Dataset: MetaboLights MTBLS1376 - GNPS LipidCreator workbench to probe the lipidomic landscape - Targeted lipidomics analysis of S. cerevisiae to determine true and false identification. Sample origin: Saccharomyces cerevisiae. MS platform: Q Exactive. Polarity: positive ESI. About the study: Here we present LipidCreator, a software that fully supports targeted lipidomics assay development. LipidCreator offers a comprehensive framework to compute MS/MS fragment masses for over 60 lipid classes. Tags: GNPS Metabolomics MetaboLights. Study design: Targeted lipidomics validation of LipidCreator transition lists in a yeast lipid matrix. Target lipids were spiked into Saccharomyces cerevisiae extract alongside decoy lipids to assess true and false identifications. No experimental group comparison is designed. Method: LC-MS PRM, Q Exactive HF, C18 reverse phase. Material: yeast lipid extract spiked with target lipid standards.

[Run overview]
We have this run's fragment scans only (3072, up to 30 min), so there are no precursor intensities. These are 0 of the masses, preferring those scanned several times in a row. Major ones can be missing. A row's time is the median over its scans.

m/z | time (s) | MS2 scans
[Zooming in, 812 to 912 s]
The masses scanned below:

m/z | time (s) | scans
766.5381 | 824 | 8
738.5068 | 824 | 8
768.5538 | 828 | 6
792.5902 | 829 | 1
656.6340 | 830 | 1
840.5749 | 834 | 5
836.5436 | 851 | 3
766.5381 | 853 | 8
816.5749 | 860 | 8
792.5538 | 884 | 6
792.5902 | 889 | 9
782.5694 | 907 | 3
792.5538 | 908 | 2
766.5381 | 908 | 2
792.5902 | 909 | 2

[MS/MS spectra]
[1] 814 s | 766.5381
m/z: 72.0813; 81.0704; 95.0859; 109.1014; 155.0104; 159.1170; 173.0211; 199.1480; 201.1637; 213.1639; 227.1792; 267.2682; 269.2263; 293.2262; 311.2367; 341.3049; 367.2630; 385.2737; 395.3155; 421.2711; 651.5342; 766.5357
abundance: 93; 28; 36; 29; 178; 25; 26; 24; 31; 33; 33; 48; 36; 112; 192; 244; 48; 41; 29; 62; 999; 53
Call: Ion formula probably C43H77NO8P+. Confidence 0.89. Likely class: Glycerophospholipids.
Assigned peaks:
766.5357 C43H77NO8P+ precursor
651.5342 C39H74NO4P+•
421.2711 C21H42O6P+
385.2737 C25H37O3+
367.2630 C25H35O2+
341.3049 C21H41O3+
311.2367 C22H31O+
293.2262 C22H29+
267.2682 C18H35O+
155.0104 C3H8O5P+

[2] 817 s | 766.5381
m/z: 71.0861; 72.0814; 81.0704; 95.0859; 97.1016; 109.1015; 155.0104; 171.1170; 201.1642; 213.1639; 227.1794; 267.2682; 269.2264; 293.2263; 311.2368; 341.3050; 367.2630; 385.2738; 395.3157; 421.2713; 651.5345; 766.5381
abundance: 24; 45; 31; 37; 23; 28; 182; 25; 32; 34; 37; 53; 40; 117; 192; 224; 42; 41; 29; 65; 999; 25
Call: Ion formula probably C43H77NO8P+. Confidence 0.89.
Assigned peaks:
766.5381 C43H77NO8P+ precursor
651.5345 C39H74NO4P+•
421.2713 C21H42O6P+
385.2738 C25H37O3+
367.2630 C25H35O2+
341.3050 C21H41O3+
311.2368 C22H31O+
293.2263 C22H29+
269.2264 C20H29+
267.2682 C18H35O+
155.0104 C3H8O5P+

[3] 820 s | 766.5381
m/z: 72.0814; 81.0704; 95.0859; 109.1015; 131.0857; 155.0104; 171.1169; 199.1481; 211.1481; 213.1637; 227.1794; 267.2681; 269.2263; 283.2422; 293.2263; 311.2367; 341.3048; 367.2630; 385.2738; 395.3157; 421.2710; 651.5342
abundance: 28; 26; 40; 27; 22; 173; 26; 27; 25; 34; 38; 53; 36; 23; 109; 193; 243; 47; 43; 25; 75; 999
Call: Ion formula probably C43H77NO8P+. Confidence 0.89. Likely class: Glycerophospholipids.
Assigned peaks:
651.5342 C39H74NO4P+•
421.2710 C21H42O6P+
385.2738 C25H37O3+
367.2630 C25H35O2+
341.3048 C21H41O3+
311.2367 C22H31O+
293.2263 C22H29+
267.2681 C18H35O+
155.0104 C3H8O5P+

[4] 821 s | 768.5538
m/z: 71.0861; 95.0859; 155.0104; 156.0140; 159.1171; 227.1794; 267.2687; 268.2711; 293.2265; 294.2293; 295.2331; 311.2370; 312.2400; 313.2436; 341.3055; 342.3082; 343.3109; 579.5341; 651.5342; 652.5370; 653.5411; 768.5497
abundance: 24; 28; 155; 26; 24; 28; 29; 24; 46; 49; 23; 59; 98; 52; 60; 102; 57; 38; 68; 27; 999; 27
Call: The ion is C43H79NO8P+. This scan alone may not settle the call.

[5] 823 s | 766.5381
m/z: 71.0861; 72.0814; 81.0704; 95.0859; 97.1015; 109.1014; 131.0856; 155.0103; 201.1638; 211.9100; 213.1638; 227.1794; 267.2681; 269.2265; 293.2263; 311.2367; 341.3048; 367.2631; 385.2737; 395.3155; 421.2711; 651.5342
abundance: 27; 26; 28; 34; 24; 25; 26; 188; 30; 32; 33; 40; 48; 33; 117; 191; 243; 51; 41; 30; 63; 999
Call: Ion formula probably C43H77NO8P+. Confidence 0.89. Likely class: Glycerophospholipids.
Assigned peaks:
651.5342 C39H74NO4P+•
421.2711 C21H42O6P+
385.2737 C25H37O3+
367.2631 C25H35O2+
341.3048 C21H41O3+
311.2367 C22H31O+
293.2263 C22H29+
267.2681 C18H35O+
227.1794 C17H23+
155.0103 C3H8O5P+

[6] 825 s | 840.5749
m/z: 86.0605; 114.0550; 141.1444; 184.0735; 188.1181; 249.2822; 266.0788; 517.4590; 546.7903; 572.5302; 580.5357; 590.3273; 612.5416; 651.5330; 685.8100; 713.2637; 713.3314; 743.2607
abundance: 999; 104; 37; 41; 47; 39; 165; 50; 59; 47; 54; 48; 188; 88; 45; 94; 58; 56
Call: Ion formula probably C46H83NO10P+. Confidence 0.53.
Assigned peaks:
651.5330 C36H76O7P+
266.0788 C9H17NO6P+

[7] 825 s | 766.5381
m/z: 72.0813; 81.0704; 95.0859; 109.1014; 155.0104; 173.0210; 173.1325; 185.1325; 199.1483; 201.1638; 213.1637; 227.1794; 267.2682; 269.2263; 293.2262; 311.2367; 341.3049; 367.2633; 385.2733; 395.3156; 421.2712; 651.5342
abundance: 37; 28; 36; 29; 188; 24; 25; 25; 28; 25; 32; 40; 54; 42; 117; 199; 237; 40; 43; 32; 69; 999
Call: Ion formula probably C43H77NO8P+. Confidence 0.89.
Assigned peaks:
651.5342 C39H74NO4P+•
421.2712 C21H42O6P+
385.2733 C25H37O3+
367.2633 C25H35O2+
341.3049 C21H41O3+
311.2367 C22H31O+
293.2262 C22H29+
269.2263 C20H29+
267.2682 C18H35O+
227.1794 C17H23+
155.0104 C3H8O5P+

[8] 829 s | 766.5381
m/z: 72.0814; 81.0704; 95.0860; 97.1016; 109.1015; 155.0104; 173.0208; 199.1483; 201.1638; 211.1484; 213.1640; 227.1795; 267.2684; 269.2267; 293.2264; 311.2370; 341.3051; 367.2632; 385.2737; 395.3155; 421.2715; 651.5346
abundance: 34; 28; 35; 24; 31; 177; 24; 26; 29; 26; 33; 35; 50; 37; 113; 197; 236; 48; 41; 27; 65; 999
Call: Ion formula probably C43H77NO8P+. Confidence 0.89. Likely class: Glycerophospholipids.
Assigned peaks:
651.5346 C39H74NO4P+•
421.2715 C21H42O6P+
385.2737 C25H37O3+
367.2632 C25H35O2+
341.3051 C21H41O3+
311.2370 C22H31O+
293.2264 C22H29+
267.2684 C18H35O+
155.0104 C3H8O5P+

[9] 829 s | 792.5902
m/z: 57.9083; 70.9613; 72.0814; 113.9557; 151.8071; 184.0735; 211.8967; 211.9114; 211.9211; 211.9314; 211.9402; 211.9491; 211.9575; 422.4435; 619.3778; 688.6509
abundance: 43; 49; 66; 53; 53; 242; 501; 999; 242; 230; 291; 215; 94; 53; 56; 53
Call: Ion formula probably C46H83NO7P+. Some main peaks are unassigned, so the spectrum may be mixed.

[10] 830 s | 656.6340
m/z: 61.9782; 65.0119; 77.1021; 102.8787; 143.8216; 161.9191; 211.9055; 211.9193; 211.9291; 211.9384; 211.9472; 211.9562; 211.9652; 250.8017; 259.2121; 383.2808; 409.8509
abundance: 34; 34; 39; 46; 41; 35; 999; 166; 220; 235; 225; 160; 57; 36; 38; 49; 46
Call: Likely inorganic or metal-containing ion. Confidence 0.80.

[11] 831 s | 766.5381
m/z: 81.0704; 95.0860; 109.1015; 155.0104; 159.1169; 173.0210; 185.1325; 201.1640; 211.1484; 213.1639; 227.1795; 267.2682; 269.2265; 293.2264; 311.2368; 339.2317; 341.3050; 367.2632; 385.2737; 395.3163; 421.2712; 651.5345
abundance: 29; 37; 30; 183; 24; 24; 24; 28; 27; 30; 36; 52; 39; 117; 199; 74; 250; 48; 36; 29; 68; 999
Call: Ion formula probably C43H77NO8P+. Confidence 0.89. Likely class: Glycerophospholipids.
Assigned peaks:
651.5345 C39H74NO4P+•
421.2712 C21H42O6P+
367.2632 C25H35O2+
341.3050 C21H41O3+
339.2317 C23H31O2+
311.2368 C22H31O+
293.2264 C22H29+
267.2682 C18H35O+
155.0104 C3H8O5P+

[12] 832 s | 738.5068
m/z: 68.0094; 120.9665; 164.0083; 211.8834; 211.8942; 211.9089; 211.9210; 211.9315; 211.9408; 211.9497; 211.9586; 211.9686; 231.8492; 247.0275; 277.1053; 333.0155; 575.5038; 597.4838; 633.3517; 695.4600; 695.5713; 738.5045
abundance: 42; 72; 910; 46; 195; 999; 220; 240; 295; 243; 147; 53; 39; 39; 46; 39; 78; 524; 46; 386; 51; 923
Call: The ion is C41H73NO8P+. This scan alone may not settle the call.

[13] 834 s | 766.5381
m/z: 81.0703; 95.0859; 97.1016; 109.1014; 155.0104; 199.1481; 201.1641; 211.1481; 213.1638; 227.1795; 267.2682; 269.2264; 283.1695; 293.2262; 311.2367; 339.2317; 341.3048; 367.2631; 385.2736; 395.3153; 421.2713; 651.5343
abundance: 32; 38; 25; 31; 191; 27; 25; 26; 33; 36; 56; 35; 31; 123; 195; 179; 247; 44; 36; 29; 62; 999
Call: Ion formula probably C43H77NO8P+. Confidence 0.89. Likely class: Glycerophospholipids.
Assigned peaks:
651.5343 C39H74NO4P+•
421.2713 C21H42O6P+
367.2631 C25H35O2+
341.3048 C21H41O3+
339.2317 C23H31O2+
311.2367 C22H31O+
293.2262 C22H29+
267.2682 C18H35O+
155.0104 C3H8O5P+

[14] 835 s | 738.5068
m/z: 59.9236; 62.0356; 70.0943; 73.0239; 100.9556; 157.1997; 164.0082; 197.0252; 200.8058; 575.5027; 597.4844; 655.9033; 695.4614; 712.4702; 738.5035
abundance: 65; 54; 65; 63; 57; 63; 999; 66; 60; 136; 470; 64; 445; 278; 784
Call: Likely formula C39H74NO8P ([M+Na]+, ion C39H74NNaO8P+). Confidence 0.88.
Assigned peaks:
738.5035 C39H74NNaO8P+ precursor
695.4614 C37H69NaO8P+ (loss of C2H5N)
597.4844 C37H66NaO4+
164.0082 C2H8NNaO4P+

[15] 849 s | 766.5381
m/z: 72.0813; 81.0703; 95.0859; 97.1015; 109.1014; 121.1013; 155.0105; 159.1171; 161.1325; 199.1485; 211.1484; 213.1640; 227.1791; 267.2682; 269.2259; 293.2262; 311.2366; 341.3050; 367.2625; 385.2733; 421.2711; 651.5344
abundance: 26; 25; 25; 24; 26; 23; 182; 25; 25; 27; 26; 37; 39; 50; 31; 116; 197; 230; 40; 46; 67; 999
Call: Ion formula probably C43H77NO8P+. Confidence 0.89. Likely class: Glycerophospholipids.
Assigned peaks:
651.5344 C39H74NO4P+•
421.2711 C21H42O6P+
385.2733 C25H37O3+
367.2625 C25H35O2+
341.3050 C21H41O3+
311.2366 C22H31O+
293.2262 C22H29+
267.2682 C18H35O+
155.0105 C3H8O5P+

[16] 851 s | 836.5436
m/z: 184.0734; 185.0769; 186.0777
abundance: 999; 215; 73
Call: Likely formula C46H78NO10P ([M+H]+, ion C46H79NO10P+). Confidence 0.89. Likely class: Glycerophospholipids.

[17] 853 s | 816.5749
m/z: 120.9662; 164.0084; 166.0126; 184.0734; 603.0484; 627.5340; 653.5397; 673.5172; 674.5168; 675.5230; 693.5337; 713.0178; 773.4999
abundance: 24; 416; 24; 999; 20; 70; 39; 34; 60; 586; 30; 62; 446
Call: Ion formula probably C44H83NO10P+. The call may need more than this one scan.

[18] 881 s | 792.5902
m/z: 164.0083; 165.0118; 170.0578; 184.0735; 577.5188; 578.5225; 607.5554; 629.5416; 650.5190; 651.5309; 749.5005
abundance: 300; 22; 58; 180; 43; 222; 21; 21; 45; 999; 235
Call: Ion formula probably C46H83NO7P+.

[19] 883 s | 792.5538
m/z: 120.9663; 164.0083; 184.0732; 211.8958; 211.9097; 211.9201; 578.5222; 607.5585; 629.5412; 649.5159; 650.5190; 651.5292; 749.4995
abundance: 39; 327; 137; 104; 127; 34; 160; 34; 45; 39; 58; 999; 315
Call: Ion formula probably C45H79NO8P+.

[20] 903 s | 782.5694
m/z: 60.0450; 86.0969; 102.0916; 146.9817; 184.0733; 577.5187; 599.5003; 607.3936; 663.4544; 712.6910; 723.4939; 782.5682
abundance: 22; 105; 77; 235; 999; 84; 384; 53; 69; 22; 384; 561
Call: The ion is C42H82NNaO8P+. Confidence 0.97.
Assigned peaks:
782.5682 C42H82NNaO8P+ precursor
723.4939 C39H73NaO8P+ (loss of C3H9N)
599.5003 C37H68NaO4+
146.9817 C2H5NaO4P+
102.0916 C5H12NO+
86.0969 C5H12N+

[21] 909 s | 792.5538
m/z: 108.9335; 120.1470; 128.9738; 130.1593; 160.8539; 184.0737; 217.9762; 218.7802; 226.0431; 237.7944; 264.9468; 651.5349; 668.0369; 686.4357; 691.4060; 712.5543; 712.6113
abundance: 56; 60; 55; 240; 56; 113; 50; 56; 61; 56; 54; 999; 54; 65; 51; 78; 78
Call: The ion is C45H79NO8P+. Confidence 1.00. Likely class: Glycerophospholipids.
Assigned peaks:
651.5349 C43H71O4+
130.1593 C8H20N+
128.9738 C4H2O3P+

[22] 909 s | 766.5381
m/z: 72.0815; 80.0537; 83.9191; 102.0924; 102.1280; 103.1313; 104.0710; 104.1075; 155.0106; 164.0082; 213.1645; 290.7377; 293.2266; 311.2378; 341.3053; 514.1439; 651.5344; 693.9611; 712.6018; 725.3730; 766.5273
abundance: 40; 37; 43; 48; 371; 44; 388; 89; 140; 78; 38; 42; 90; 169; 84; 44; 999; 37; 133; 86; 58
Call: Ion formula probably C43H77NO8P+. Confidence 0.79.
Assigned peaks:
651.5344 C39H74NO4P+•
341.3053 C21H41O3+
311.2378 C22H31O+
293.2266 C22H29+
155.0106 C3H8O5P+
104.1075 C5H14NO+
104.0710 C4H10NO2+
102.1280 C6H16N+

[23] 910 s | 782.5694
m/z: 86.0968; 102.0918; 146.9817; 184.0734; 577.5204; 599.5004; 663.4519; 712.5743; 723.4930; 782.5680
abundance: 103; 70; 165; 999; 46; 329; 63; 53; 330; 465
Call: The ion is C42H82NNaO8P+. Confidence 0.97.
Assigned peaks:
782.5680 C42H82NNaO8P+ precursor
723.4930 C39H73NaO8P+ (loss of C3H9N)
599.5004 C37H68NaO4+
577.5204 C37H69O4+
146.9817 C2H5NaO4P+
102.0918 C5H12NO+
86.0968 C5H12N+

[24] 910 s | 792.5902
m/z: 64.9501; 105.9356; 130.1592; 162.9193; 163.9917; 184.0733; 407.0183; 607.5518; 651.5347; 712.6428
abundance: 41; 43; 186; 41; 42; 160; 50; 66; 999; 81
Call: A weak lead: PC O-38:6, C46H82NO7P, [M+H]+. Confidence 0.69.
Assigned peaks:
130.1592 C8H20N+

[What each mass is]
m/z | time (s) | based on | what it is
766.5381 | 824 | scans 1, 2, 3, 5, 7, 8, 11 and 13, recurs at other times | tentatively C43H77NO8P+ (perhaps background, or a peak's tail)
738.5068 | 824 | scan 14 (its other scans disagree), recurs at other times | probably C39H74NO8P [M+Na]+ (perhaps background, or a peak's tail)
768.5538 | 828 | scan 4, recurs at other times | probably C43H79NO8P+ (perhaps background, or a peak's tail)
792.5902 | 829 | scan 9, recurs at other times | tentatively C46H83NO7P+ (the spectrum may be mixed) (perhaps background, or a peak's tail)
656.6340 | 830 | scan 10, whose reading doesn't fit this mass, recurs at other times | unknown (perhaps background, or a peak's tail)
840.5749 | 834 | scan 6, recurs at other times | tentatively C46H83NO10P+ (perhaps background, or a peak's tail)
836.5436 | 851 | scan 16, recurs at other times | probably C46H78NO10P [M+H]+ (perhaps background, or a peak's tail)
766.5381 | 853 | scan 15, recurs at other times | tentatively C43H77NO8P+ (perhaps background, or a peak's tail)
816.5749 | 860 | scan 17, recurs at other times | tentatively C44H83NO10P+ (perhaps background, or a peak's tail)
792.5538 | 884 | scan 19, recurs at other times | tentatively C45H79NO8P+ (perhaps background, or a peak's tail)
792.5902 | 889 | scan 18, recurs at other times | tentatively C46H83NO7P+ (perhaps background, or a peak's tail)
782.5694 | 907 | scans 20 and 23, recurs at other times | C42H82NNaO8P+ (perhaps background, or a peak's tail)
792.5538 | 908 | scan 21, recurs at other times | C45H79NO8P+ (perhaps background, or a peak's tail)
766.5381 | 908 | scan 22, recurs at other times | tentatively C43H77NO8P+ (perhaps background, or a peak's tail)
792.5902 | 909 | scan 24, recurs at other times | tentatively PC O-38:6, C46H82NO7P [M+H]+ (perhaps background, or a peak's tail)